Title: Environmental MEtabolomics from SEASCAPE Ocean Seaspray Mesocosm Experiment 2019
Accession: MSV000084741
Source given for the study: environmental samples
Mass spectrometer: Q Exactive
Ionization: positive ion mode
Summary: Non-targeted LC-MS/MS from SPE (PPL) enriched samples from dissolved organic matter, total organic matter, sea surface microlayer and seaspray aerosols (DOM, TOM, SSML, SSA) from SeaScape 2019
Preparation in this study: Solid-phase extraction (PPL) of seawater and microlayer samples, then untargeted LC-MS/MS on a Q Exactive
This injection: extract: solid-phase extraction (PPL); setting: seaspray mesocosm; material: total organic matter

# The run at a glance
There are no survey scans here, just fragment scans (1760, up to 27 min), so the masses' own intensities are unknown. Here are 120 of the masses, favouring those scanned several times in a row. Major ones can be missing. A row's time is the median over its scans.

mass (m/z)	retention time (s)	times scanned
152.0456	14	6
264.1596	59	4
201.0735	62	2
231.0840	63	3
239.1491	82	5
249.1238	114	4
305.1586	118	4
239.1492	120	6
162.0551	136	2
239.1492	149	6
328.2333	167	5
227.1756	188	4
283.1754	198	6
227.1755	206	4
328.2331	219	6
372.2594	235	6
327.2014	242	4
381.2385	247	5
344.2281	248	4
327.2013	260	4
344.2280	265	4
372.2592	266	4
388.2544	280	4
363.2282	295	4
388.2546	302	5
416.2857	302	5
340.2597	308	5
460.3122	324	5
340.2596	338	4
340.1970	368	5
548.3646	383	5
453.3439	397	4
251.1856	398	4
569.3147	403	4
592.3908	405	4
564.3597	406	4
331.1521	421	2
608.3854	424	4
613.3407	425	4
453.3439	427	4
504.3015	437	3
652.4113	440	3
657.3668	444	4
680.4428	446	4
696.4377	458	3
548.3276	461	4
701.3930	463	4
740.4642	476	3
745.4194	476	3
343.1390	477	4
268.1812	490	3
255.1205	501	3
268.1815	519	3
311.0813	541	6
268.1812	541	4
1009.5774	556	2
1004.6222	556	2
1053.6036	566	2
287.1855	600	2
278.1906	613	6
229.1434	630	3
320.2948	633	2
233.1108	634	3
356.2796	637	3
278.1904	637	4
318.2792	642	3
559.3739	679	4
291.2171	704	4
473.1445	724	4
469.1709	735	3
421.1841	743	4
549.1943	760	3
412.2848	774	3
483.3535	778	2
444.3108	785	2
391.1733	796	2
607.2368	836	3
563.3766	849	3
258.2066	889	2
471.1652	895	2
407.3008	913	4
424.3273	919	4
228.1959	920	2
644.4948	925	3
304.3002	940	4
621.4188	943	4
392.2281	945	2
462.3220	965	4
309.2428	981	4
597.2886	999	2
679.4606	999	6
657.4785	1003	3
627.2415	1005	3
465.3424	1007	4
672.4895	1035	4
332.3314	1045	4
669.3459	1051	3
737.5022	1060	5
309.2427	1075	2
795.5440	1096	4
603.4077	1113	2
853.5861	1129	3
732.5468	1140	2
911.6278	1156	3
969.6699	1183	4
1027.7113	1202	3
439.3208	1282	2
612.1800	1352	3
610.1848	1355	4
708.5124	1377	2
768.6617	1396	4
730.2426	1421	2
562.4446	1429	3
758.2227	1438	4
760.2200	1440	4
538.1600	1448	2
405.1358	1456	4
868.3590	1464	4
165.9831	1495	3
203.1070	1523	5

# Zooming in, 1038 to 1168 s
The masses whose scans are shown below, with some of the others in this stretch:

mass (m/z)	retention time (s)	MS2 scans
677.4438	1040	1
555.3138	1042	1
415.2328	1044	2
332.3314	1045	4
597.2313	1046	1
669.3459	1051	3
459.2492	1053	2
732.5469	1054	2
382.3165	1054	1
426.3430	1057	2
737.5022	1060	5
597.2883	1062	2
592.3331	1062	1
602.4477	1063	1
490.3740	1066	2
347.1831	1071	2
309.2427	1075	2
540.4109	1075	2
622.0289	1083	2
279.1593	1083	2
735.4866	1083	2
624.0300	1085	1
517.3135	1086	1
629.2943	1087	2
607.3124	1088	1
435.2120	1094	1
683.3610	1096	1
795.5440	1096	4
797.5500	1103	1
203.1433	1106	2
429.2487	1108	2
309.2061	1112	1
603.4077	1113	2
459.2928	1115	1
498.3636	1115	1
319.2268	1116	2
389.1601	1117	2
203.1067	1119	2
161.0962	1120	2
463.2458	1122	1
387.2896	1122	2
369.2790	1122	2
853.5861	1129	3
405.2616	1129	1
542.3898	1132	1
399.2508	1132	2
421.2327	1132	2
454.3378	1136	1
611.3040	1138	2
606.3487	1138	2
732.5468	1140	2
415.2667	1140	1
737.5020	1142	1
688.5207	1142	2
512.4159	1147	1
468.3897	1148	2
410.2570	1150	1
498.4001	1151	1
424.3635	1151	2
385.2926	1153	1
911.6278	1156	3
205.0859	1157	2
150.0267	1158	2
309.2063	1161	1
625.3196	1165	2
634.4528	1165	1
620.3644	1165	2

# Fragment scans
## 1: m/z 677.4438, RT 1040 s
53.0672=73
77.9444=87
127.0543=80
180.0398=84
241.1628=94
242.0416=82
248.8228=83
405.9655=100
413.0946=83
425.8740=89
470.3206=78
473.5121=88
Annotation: Ion formula C33H66NaO12+; adduct and structure open. This ion alone may not settle the call.

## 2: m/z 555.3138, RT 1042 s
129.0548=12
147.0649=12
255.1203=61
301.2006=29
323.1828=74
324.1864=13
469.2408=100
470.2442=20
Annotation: Ranked ion formulas (unconfirmed): C27H48NaO10+ 0.59. Top candidate: [M+Na]+ of C27H48O10. Assuming C27H48NaO10+: assigned ions: 469.2408 C22H38NaO9+, 323.1828 C16H28NaO5+, 301.2006 C16H29O5+, 255.1203 C11H20NaO5+, 147.0649 C6H11O4+, 129.0548 C6H9O3+. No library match.

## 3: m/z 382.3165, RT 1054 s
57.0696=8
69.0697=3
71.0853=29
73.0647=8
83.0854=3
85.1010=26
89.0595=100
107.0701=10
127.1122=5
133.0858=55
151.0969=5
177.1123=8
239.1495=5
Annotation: [M+NH4]+ of C19H40O6; a weak lead is 3,6,9,12,15-Pentaoxatetracosan-1-ol, CCCCCCCCCOCCOCCOCCOCCOCCO or something close to it. Estimated probability 0.51. Likely class: Organooxygen compounds.
Assigned peaks: 57.0696 = C4H9+; 71.0853 = C5H11+; 73.0647 = C4H9O+; 85.1010 = C6H13+; 89.0595 = C4H9O2+; 107.0701 = C4H11O3+; 127.1122 = C8H15O+; 133.0858 = C6H13O3+; 151.0969 = C6H15O4+; 177.1123 = C8H17O4+; 239.1495 = C10H23O6+
Candidates for C19H40O6 [M+NH4]+, with the chance of each: 3,6,9,12,15-Pentaoxatetracosan-1-ol, CCCCCCCCCOCCOCCOCCOCCOCCO (37%); CCC(C)CCCCCOCCOCCOCCOCCOCCO (7%); CCCCCCC(C)COCCOCCOCCOCCOCCO (7%); CCCC(C)CCCCOCCOCCOCCOCCOCCO (5%); CCCCCC(C)CCOCCOCCOCCOCCOCCO (5%); something else (39%)

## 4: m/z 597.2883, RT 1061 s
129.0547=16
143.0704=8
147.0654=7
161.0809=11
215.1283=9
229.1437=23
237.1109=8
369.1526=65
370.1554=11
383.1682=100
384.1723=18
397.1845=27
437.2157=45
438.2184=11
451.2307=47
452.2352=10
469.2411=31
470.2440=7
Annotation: Ion C28H46NaO12+, likely [M+Na]+ of C28H46O12; structure open. Estimated probability 0.96.
Assigned peaks: 129.0547 = C6H9O3+; 143.0704 = C7H11O3+; 147.0654 = C6H11O4+; 161.0809 = C7H13O4+; 215.1283 = C11H19O4+; 229.1437 = C12H21O4+; 369.1526 = C16H26NaO8+; 383.1682 = C17H28NaO8+; 451.2307 = C22H36NaO8+; 469.2411 = C22H38NaO9+

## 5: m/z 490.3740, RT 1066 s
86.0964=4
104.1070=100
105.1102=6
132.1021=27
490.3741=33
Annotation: Ion formula C26H52NO7+; adduct and structure open. Estimated probability 0.99.
Assigned peaks: 104.1070 = C5H14NO+; 132.1021 = C6H14NO2+; 490.3741 = C26H52NO7+ (precursor)

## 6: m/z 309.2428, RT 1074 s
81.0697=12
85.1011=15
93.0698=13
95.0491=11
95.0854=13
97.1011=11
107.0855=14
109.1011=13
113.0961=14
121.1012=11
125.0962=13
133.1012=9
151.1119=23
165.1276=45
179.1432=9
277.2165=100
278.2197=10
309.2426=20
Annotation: Ion formula C19H33O3+; adduct and structure open. Estimated probability 1.00. Likely class: Fatty Acyls.
Assigned peaks: 81.0697 = C6H9+; 85.1011 = C6H13+; 93.0698 = C7H9+; 95.0491 = C6H7O+; 95.0854 = C7H11+; 97.1011 = C7H13+; 107.0855 = C8H11+; 109.1011 = C8H13+; 113.0961 = C7H13O+; 121.1012 = C9H13+; 125.0962 = C8H13O+; 133.1012 = C10H13+; 151.1119 = C10H15O+; 165.1276 = C11H17O+; 179.1432 = C12H19O+; 277.2165 = C18H29O2+ loss of CH4O; 309.2426 = C19H33O3+ (precursor)

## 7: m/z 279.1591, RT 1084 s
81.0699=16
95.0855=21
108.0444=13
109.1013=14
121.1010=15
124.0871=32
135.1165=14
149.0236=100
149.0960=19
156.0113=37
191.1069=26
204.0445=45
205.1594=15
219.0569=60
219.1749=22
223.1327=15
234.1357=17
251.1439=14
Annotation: Ion formula C16H23O4+; adduct and structure open. Estimated probability 0.95.
Assigned peaks: 81.0699 = C6H9+; 95.0855 = C7H11+; 109.1013 = C8H13+; 121.1010 = C9H13+; 135.1165 = C10H15+; 149.0236 = C8H5O3+; 149.0960 = C10H13O+; 191.1069 = C12H15O2+ loss of C4H8O2; 205.1594 = C14H21O+ loss of C2H2O3; 223.1327 = C13H19O3+ loss of C3H4O
Candidates for C16H22O4 [M+H]+, with the chance of each: Octyl hydrogen phthalate, CCCCCCCCOC(=O)c1ccccc1C(=O)O (7%); Diisobutyl phthalate, CC(C)COC(=O)c1ccccc1C(=O)OCC(C)C (3%); MEHP, CCCCC(CC)COC(=O)c1ccccc1C(=O)O (3%); something else (87%)

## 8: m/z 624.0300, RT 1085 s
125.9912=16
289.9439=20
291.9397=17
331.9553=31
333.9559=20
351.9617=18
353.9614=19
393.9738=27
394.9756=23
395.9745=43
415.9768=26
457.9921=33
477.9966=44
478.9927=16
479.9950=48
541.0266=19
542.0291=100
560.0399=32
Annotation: Reads as inorganic or metal-containing ion. Estimated probability 0.65.

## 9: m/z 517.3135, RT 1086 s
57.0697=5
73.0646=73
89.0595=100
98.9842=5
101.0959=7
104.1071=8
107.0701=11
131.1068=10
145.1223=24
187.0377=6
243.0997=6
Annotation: Tentative composition C23H50O10P+. Estimated probability 0.61.
Assigned peaks: 57.0697 = C4H9+; 73.0646 = C4H9O+; 89.0595 = C4H9O2+; 98.9842 = H4O4P+; 101.0959 = C6H13O+; 107.0701 = C4H11O3+; 131.1068 = C7H15O2+; 145.1223 = C8H17O2+; 243.0997 = C8H20O6P+

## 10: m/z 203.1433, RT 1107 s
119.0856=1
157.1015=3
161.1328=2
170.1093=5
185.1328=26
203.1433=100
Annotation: Ion formula C14H19O+; adduct and structure open. Estimated probability 1.00.
Assigned peaks: 119.0856 = C9H11+ loss of C5H8O; 157.1015 = C12H13+ loss of C2H6O; 161.1328 = C12H17+ loss of C2H2O; 170.1093 = C13H14+•; 185.1328 = C14H17+ loss of H2O; 203.1433 = C14H19O+ (precursor)

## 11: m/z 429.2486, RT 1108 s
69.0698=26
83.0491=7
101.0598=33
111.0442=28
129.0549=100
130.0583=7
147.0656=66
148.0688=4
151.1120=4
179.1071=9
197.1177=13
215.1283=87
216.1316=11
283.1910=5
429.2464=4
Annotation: Ion formula C22H37O8+; adduct and structure open. Estimated probability 0.99.
Assigned peaks: 69.0698 = C5H9+; 83.0491 = C5H7O+; 101.0598 = C5H9O2+; 111.0442 = C6H7O2+; 129.0549 = C6H9O3+; 147.0656 = C6H11O4+; 151.1120 = C10H15O+; 179.1071 = C11H15O2+; 197.1177 = C11H17O3+; 215.1283 = C11H19O4+; 283.1910 = C16H27O4+; 429.2464 = C22H37O8+ (precursor)

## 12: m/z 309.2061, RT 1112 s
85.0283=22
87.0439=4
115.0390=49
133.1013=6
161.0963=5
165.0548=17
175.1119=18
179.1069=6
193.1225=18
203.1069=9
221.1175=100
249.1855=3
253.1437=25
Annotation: Ion formula C18H29O4+; adduct and structure open. Estimated probability 0.97.
Assigned peaks: 85.0283 = C4H5O2+; 87.0439 = C4H7O2+; 115.0390 = C5H7O3+; 133.1013 = C10H13+; 161.0963 = C11H13O+; 165.0548 = C9H9O3+; 175.1119 = C12H15O+; 179.1069 = C11H15O2+; 193.1225 = C12H17O2+; 221.1175 = C13H17O3+ loss of C5H12O; 253.1437 = C14H21O4+ loss of C4H8

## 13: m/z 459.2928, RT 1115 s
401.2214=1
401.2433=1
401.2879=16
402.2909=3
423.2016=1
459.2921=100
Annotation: Ion C22H44NaO8+, likely [M+Na]+ of C22H44O8; structure open. Estimated probability 0.99. Likely class: Carboxylic acids and derivatives.
Assigned peaks: 401.2879 = C20H42NaO6+ loss of C2H2O2; 459.2921 = C22H44NaO8+ (precursor)
Candidates for C22H44O8 [M+Na]+, with the chance of each: CCCCCCCCCCOCCOCCOCCOCCOCCOCC(=O)O (48%); something else (52%)

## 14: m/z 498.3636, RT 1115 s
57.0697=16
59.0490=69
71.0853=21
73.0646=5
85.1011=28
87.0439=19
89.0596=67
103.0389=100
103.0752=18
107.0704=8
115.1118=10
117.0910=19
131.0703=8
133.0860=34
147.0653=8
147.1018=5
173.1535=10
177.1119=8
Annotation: Ion C24H52NO9+, likely [M+NH4]+ of C24H48O9; structure open. Estimated probability 0.98.
Assigned peaks: 57.0697 = C4H9+; 59.0490 = C3H7O+; 71.0853 = C5H11+; 73.0646 = C4H9O+; 85.1011 = C6H13+; 87.0439 = C4H7O2+; 89.0596 = C4H9O2+; 103.0389 = C4H7O3+; 103.0752 = C5H11O2+; 107.0704 = C4H11O3+; 115.1118 = C7H15O+; 117.0910 = C6H13O2+; 131.0703 = C6H11O3+; 133.0860 = C6H13O3+; 147.0653 = C6H11O4+; 147.1018 = C7H15O3+; 173.1535 = C10H21O2+; 177.1119 = C8H17O4+
Candidates for C24H48O9 [M+NH4]+, with the chance of each: CCCCCCCCCCOCCOCCOCCOCCOCCOCCOCC(=O)O (58%); something else (42%)

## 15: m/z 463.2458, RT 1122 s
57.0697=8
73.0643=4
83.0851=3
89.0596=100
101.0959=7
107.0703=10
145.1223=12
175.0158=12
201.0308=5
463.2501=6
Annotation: Ion formula C22H40O8P+; adduct and structure open. Estimated probability 0.91.
Assigned peaks: 57.0697 = C4H9+; 73.0643 = C4H9O+; 89.0596 = C4H9O2+; 101.0959 = C6H13O+; 107.0703 = C4H11O3+; 145.1223 = C8H17O2+; 175.0158 = C6H8O4P+; 201.0308 = C8H10O4P+; 463.2501 = C22H40O8P+ (precursor)

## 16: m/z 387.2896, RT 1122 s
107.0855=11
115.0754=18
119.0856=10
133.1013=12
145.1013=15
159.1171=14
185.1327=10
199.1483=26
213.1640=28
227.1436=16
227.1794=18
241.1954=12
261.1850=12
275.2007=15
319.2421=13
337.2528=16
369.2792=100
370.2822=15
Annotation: Ion formula C25H39O3+; adduct and structure open. Estimated probability 1.00. Likely class: Steroids and steroid derivatives.
Assigned peaks: 107.0855 = C8H11+; 115.0754 = C6H11O2+; 119.0856 = C9H11+; 133.1013 = C10H13+; 145.1013 = C11H13+; 159.1171 = C12H15+; 185.1327 = C14H17+; 199.1483 = C15H19+; 213.1640 = C16H21+; 227.1436 = C16H19O+; 227.1794 = C17H23+; 241.1954 = C18H25+; 261.1850 = C17H25O2+; 275.2007 = C18H27O2+; 319.2421 = C24H31+; 337.2528 = C24H33O+; 369.2792 = C25H37O2+ loss of H2O

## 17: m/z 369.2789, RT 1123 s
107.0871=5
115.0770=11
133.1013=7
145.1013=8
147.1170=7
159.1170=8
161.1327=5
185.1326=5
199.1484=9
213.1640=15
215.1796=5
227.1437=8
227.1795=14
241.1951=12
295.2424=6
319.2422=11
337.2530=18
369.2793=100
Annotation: Ion formula C25H37O2+; adduct and structure open. Estimated probability 1.00. Likely class: Steroids and steroid derivatives.
Assigned peaks: 133.1013 = C10H13+; 145.1013 = C11H13+; 147.1170 = C11H15+; 159.1170 = C12H15+; 161.1327 = C12H17+; 185.1326 = C14H17+; 199.1484 = C15H19+; 213.1640 = C16H21+; 215.1796 = C16H23+; 227.1437 = C16H19O+; 227.1795 = C17H23+; 241.1951 = C18H25+; 295.2424 = C22H31+ loss of C3H6O2; 319.2422 = C24H31+; 337.2530 = C24H33O+ loss of CH4O; 369.2793 = C25H37O2+ (precursor)

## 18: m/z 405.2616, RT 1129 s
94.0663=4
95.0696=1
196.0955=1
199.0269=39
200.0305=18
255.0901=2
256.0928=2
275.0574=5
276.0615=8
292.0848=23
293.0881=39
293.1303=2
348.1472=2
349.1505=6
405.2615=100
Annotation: Ion formula C22H38NaO5+; adduct and structure open. A better scan would help confirm this. Some main peaks are unassigned, so the spectrum may be mixed.

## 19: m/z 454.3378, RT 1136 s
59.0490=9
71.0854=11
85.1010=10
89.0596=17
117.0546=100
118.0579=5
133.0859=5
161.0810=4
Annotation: Ion C22H48NO8+, likely [M+NH4]+ of C22H44O8; structure open. Estimated probability 0.96.
Assigned peaks: 59.0490 = C3H7O+; 71.0854 = C5H11+; 85.1010 = C6H13+; 89.0596 = C4H9O2+; 117.0546 = C5H9O3+; 133.0859 = C6H13O3+; 161.0810 = C7H13O4+
Candidates for C22H44O8 [M+NH4]+, with the chance of each: CCCCCCCCCOCCOCCOCCOCCOCCOCC(=O)OC (in silico) (22%); something else (78%)

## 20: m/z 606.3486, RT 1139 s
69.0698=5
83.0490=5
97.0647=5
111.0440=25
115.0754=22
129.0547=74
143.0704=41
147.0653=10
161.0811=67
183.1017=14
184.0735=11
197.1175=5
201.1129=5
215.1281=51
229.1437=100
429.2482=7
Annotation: Ion C29H52NO12+, likely [M+NH4]+ of C29H48O12; structure open. Estimated probability 0.98. Likely class: Carboxylic acids and derivatives.
Assigned peaks: 69.0698 = C5H9+; 83.0490 = C5H7O+; 97.0647 = C6H9O+; 111.0440 = C6H7O2+; 115.0754 = C6H11O2+; 129.0547 = C6H9O3+; 143.0704 = C7H11O3+; 147.0653 = C6H11O4+; 161.0811 = C7H13O4+; 183.1017 = C10H15O3+; 197.1175 = C11H17O3+; 201.1129 = C10H17O4+; 215.1281 = C11H19O4+; 229.1437 = C12H21O4+; 429.2482 = C22H37O8+

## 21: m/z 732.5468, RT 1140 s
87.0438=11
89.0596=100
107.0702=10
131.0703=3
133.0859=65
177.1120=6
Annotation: [M+NH4]+ of C36H74O13; a weak lead is CCCCCCCCCCCCOCCOCCOCCOCCOCCOCCOCCOCCOCCOCCOCCOCCO or something close to it. Estimated probability 0.57. Likely class: Organooxygen compounds.
Assigned peaks: 87.0438 = C4H7O2+; 89.0596 = C4H9O2+; 107.0702 = C4H11O3+; 133.0859 = C6H13O3+; 177.1120 = C8H17O4+

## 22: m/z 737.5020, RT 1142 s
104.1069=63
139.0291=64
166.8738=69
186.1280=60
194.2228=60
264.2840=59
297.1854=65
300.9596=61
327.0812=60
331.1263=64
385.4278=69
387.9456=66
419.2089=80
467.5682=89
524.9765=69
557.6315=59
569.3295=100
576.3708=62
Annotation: Appears at about the same time as scan 21, and the two masses fit one molecule, C36H74O13, as [M+NH4]+ there and [M+Na]+ here. So this ion is probably C36H74NaO13+.

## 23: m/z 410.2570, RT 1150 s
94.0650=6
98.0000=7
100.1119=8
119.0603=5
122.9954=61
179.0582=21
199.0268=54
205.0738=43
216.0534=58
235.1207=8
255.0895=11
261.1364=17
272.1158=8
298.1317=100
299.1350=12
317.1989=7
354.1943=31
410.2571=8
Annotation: Tentative composition C21H37N3O3P+. Estimated probability 0.59.
Assigned peaks: 94.0650 = C6H8N+; 100.1119 = C6H14N+; 119.0603 = C7H7N2+; 179.0582 = C5H12N2O3P+; 199.0268 = C7H8N2O3P+; 205.0738 = C7H14N2O3P+; 216.0534 = C7H11N3O3P+; 235.1207 = C9H20N2O3P+; 255.0895 = C11H16N2O3P+; 261.1364 = C11H22N2O3P+; 272.1158 = C11H19N3O3P+; 298.1317 = C13H21N3O3P+; 317.1989 = C15H30N2O3P+ loss of C6H7N; 354.1943 = C17H29N3O3P+ loss of C4H8; 410.2571 = C21H37N3O3P+ (precursor)

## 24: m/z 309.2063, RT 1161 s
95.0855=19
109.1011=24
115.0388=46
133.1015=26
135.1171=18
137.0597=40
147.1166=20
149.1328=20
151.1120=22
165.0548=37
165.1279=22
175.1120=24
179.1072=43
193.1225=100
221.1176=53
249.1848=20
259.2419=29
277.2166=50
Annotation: Ion formula C18H29O4+; adduct and structure open. Estimated probability 0.96.
Assigned peaks: 95.0855 = C7H11+; 109.1011 = C8H13+; 115.0388 = C5H7O3+; 133.1015 = C10H13+; 135.1171 = C10H15+; 137.0597 = C8H9O2+; 147.1166 = C11H15+; 149.1328 = C11H17+; 151.1120 = C10H15O+; 165.0548 = C9H9O3+; 165.1279 = C11H17O+; 175.1120 = C12H15O+; 179.1072 = C11H15O2+; 193.1225 = C12H17O2+; 221.1176 = C13H17O3+ loss of C5H12O; 249.1848 = C16H25O2+ loss of C2H4O2

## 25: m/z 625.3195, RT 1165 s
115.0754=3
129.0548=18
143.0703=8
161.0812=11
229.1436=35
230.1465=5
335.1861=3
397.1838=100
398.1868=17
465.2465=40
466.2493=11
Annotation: Ion C30H50NaO12+, likely [M+Na]+ of C30H50O12; structure open. Estimated probability 0.97.
Assigned peaks: 129.0548 = C6H9O3+; 143.0703 = C7H11O3+; 161.0812 = C7H13O4+; 229.1436 = C12H21O4+; 397.1838 = C18H30NaO8+; 465.2465 = C23H38NaO8+

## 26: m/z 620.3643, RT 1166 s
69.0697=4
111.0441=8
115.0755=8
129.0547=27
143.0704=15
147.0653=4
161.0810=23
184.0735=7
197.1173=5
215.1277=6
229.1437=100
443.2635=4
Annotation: Elutes with scan 25, and together they fit one molecule, C30H50O12, as [M+Na]+ there and [M+NH4]+ here. So this ion is probably C30H54NO12+.
Assigned peaks: 69.0697 = C5H9+; 111.0441 = C6H7O2+; 115.0755 = C6H11O2+; 129.0547 = C6H9O3+; 143.0704 = C7H11O3+; 147.0653 = C6H11O4+; 161.0810 = C7H13O4+; 197.1173 = C11H17O3+; 215.1277 = C11H19O4+; 229.1437 = C12H21O4+; 443.2635 = C23H39O8+

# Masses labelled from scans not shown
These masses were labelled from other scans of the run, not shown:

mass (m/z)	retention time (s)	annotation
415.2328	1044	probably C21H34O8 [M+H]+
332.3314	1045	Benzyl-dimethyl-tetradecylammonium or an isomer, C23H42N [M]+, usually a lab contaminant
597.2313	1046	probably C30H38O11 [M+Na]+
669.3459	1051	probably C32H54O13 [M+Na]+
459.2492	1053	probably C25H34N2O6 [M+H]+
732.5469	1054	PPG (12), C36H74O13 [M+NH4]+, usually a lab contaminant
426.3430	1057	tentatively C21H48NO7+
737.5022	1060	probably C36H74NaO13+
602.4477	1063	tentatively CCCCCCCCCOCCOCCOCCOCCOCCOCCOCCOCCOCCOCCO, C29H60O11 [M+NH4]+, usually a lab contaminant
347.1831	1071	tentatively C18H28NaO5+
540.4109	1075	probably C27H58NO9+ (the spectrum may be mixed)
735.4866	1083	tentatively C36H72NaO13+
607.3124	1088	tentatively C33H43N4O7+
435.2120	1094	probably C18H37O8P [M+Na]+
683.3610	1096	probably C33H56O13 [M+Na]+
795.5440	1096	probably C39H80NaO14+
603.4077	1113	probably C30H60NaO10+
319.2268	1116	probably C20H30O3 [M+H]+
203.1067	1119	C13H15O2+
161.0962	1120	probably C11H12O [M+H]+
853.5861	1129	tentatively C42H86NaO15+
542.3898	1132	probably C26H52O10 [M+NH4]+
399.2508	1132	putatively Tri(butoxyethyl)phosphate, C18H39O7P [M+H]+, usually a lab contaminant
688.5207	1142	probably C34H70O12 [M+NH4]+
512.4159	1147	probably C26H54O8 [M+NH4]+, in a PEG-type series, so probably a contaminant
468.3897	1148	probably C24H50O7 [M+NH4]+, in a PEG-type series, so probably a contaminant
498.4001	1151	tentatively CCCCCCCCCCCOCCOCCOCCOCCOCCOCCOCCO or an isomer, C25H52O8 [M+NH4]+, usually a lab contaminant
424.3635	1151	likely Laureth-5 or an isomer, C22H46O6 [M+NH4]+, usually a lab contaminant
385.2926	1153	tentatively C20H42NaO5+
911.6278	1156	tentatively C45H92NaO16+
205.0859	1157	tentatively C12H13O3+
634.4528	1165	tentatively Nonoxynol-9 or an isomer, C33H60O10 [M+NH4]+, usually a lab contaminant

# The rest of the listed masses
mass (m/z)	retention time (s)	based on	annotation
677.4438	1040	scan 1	probably C33H66NaO12+
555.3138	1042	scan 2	not assigned
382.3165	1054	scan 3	tentatively 3,6,9,12,15-Pentaoxatetracosan-1-ol or an isomer, C19H40O6 [M+NH4]+, usually a lab contaminant
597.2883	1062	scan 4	probably C28H46O12 [M+Na]+
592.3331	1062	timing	probably [M+NH4]+ of the molecule that gives 597.2883 (C28H46O12)
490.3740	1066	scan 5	C26H52NO7+
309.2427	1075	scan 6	C19H33O3+
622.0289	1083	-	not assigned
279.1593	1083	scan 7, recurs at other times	C16H23O4+ (perhaps background, or a peak's tail)
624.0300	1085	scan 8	probably an inorganic or metal-containing ion
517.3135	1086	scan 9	tentatively C23H50O10P+
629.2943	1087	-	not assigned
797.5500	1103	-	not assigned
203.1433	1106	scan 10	C14H19O+
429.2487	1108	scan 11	C22H37O8+
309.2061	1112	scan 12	C18H29O4+
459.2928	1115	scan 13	probably C22H44O8 [M+Na]+
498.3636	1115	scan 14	probably C24H48O9 [M+NH4]+
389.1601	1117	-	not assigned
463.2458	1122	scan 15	C22H40O8P+
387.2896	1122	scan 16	C25H39O3+
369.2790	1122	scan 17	C25H37O2+
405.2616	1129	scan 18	probably C22H38NaO5+ (the spectrum may be mixed)
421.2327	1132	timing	probably [M+Na]+ of the molecule that gives 399.2508 (putatively Tri(butoxyethyl)phosphate), usually a lab contaminant
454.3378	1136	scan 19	probably C22H44O8 [M+NH4]+
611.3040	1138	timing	probably [M+Na]+ of the molecule that gives 606.3487 (C29H48O12)
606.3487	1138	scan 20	probably C29H48O12 [M+NH4]+
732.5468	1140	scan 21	tentatively CCCCCCCCCCCCOCCOCCOCCOCCOCCOCCOCCOCCOCCOCCOCCOCCO or an isomer, C36H74O13 [M+NH4]+, usually a lab contaminant
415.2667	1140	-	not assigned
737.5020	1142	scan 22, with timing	probably [M+Na]+ of the molecule that gives 732.5468 (C36H74O13), usually a lab contaminant
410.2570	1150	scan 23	tentatively C21H37N3O3P+
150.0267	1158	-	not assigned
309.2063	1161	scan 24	C18H29O4+
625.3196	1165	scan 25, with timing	probably [M+Na]+ of the molecule that gives 620.3644 (C30H50O12)
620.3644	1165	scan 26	probably C30H50O12 [M+NH4]+

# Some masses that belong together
- At 1062 s, 2 masses probably come from one molecule, C28H46O12: 597.2883 [M+Na]+ and 592.3331 [M+NH4]+.
- At 1132 s, 2 masses probably come from one molecule, putatively Tri(butoxyethyl)phosphate (C18H39O7P), usually a lab contaminant: 399.2508 [M+H]+ and 421.2327 [M+Na]+.
- At 1138 s, 2 masses probably come from one molecule, C29H48O12: 606.3487 [M+NH4]+ and 611.3040 [M+Na]+.
- At 1140 s, 2 masses probably come from one molecule, tentatively CCCCCCCCCCCCOCCOCCOCCOCCOCCOCCOCCOCCOCCOCCOCCOCCO or an isomer (C36H74O13), usually a lab contaminant: 732.5468 [M+NH4]+ and 737.5020 [M+Na]+.
- At 1165 s, 2 masses probably come from one molecule, C30H50O12: 620.3644 [M+NH4]+ and 625.3196 [M+Na]+.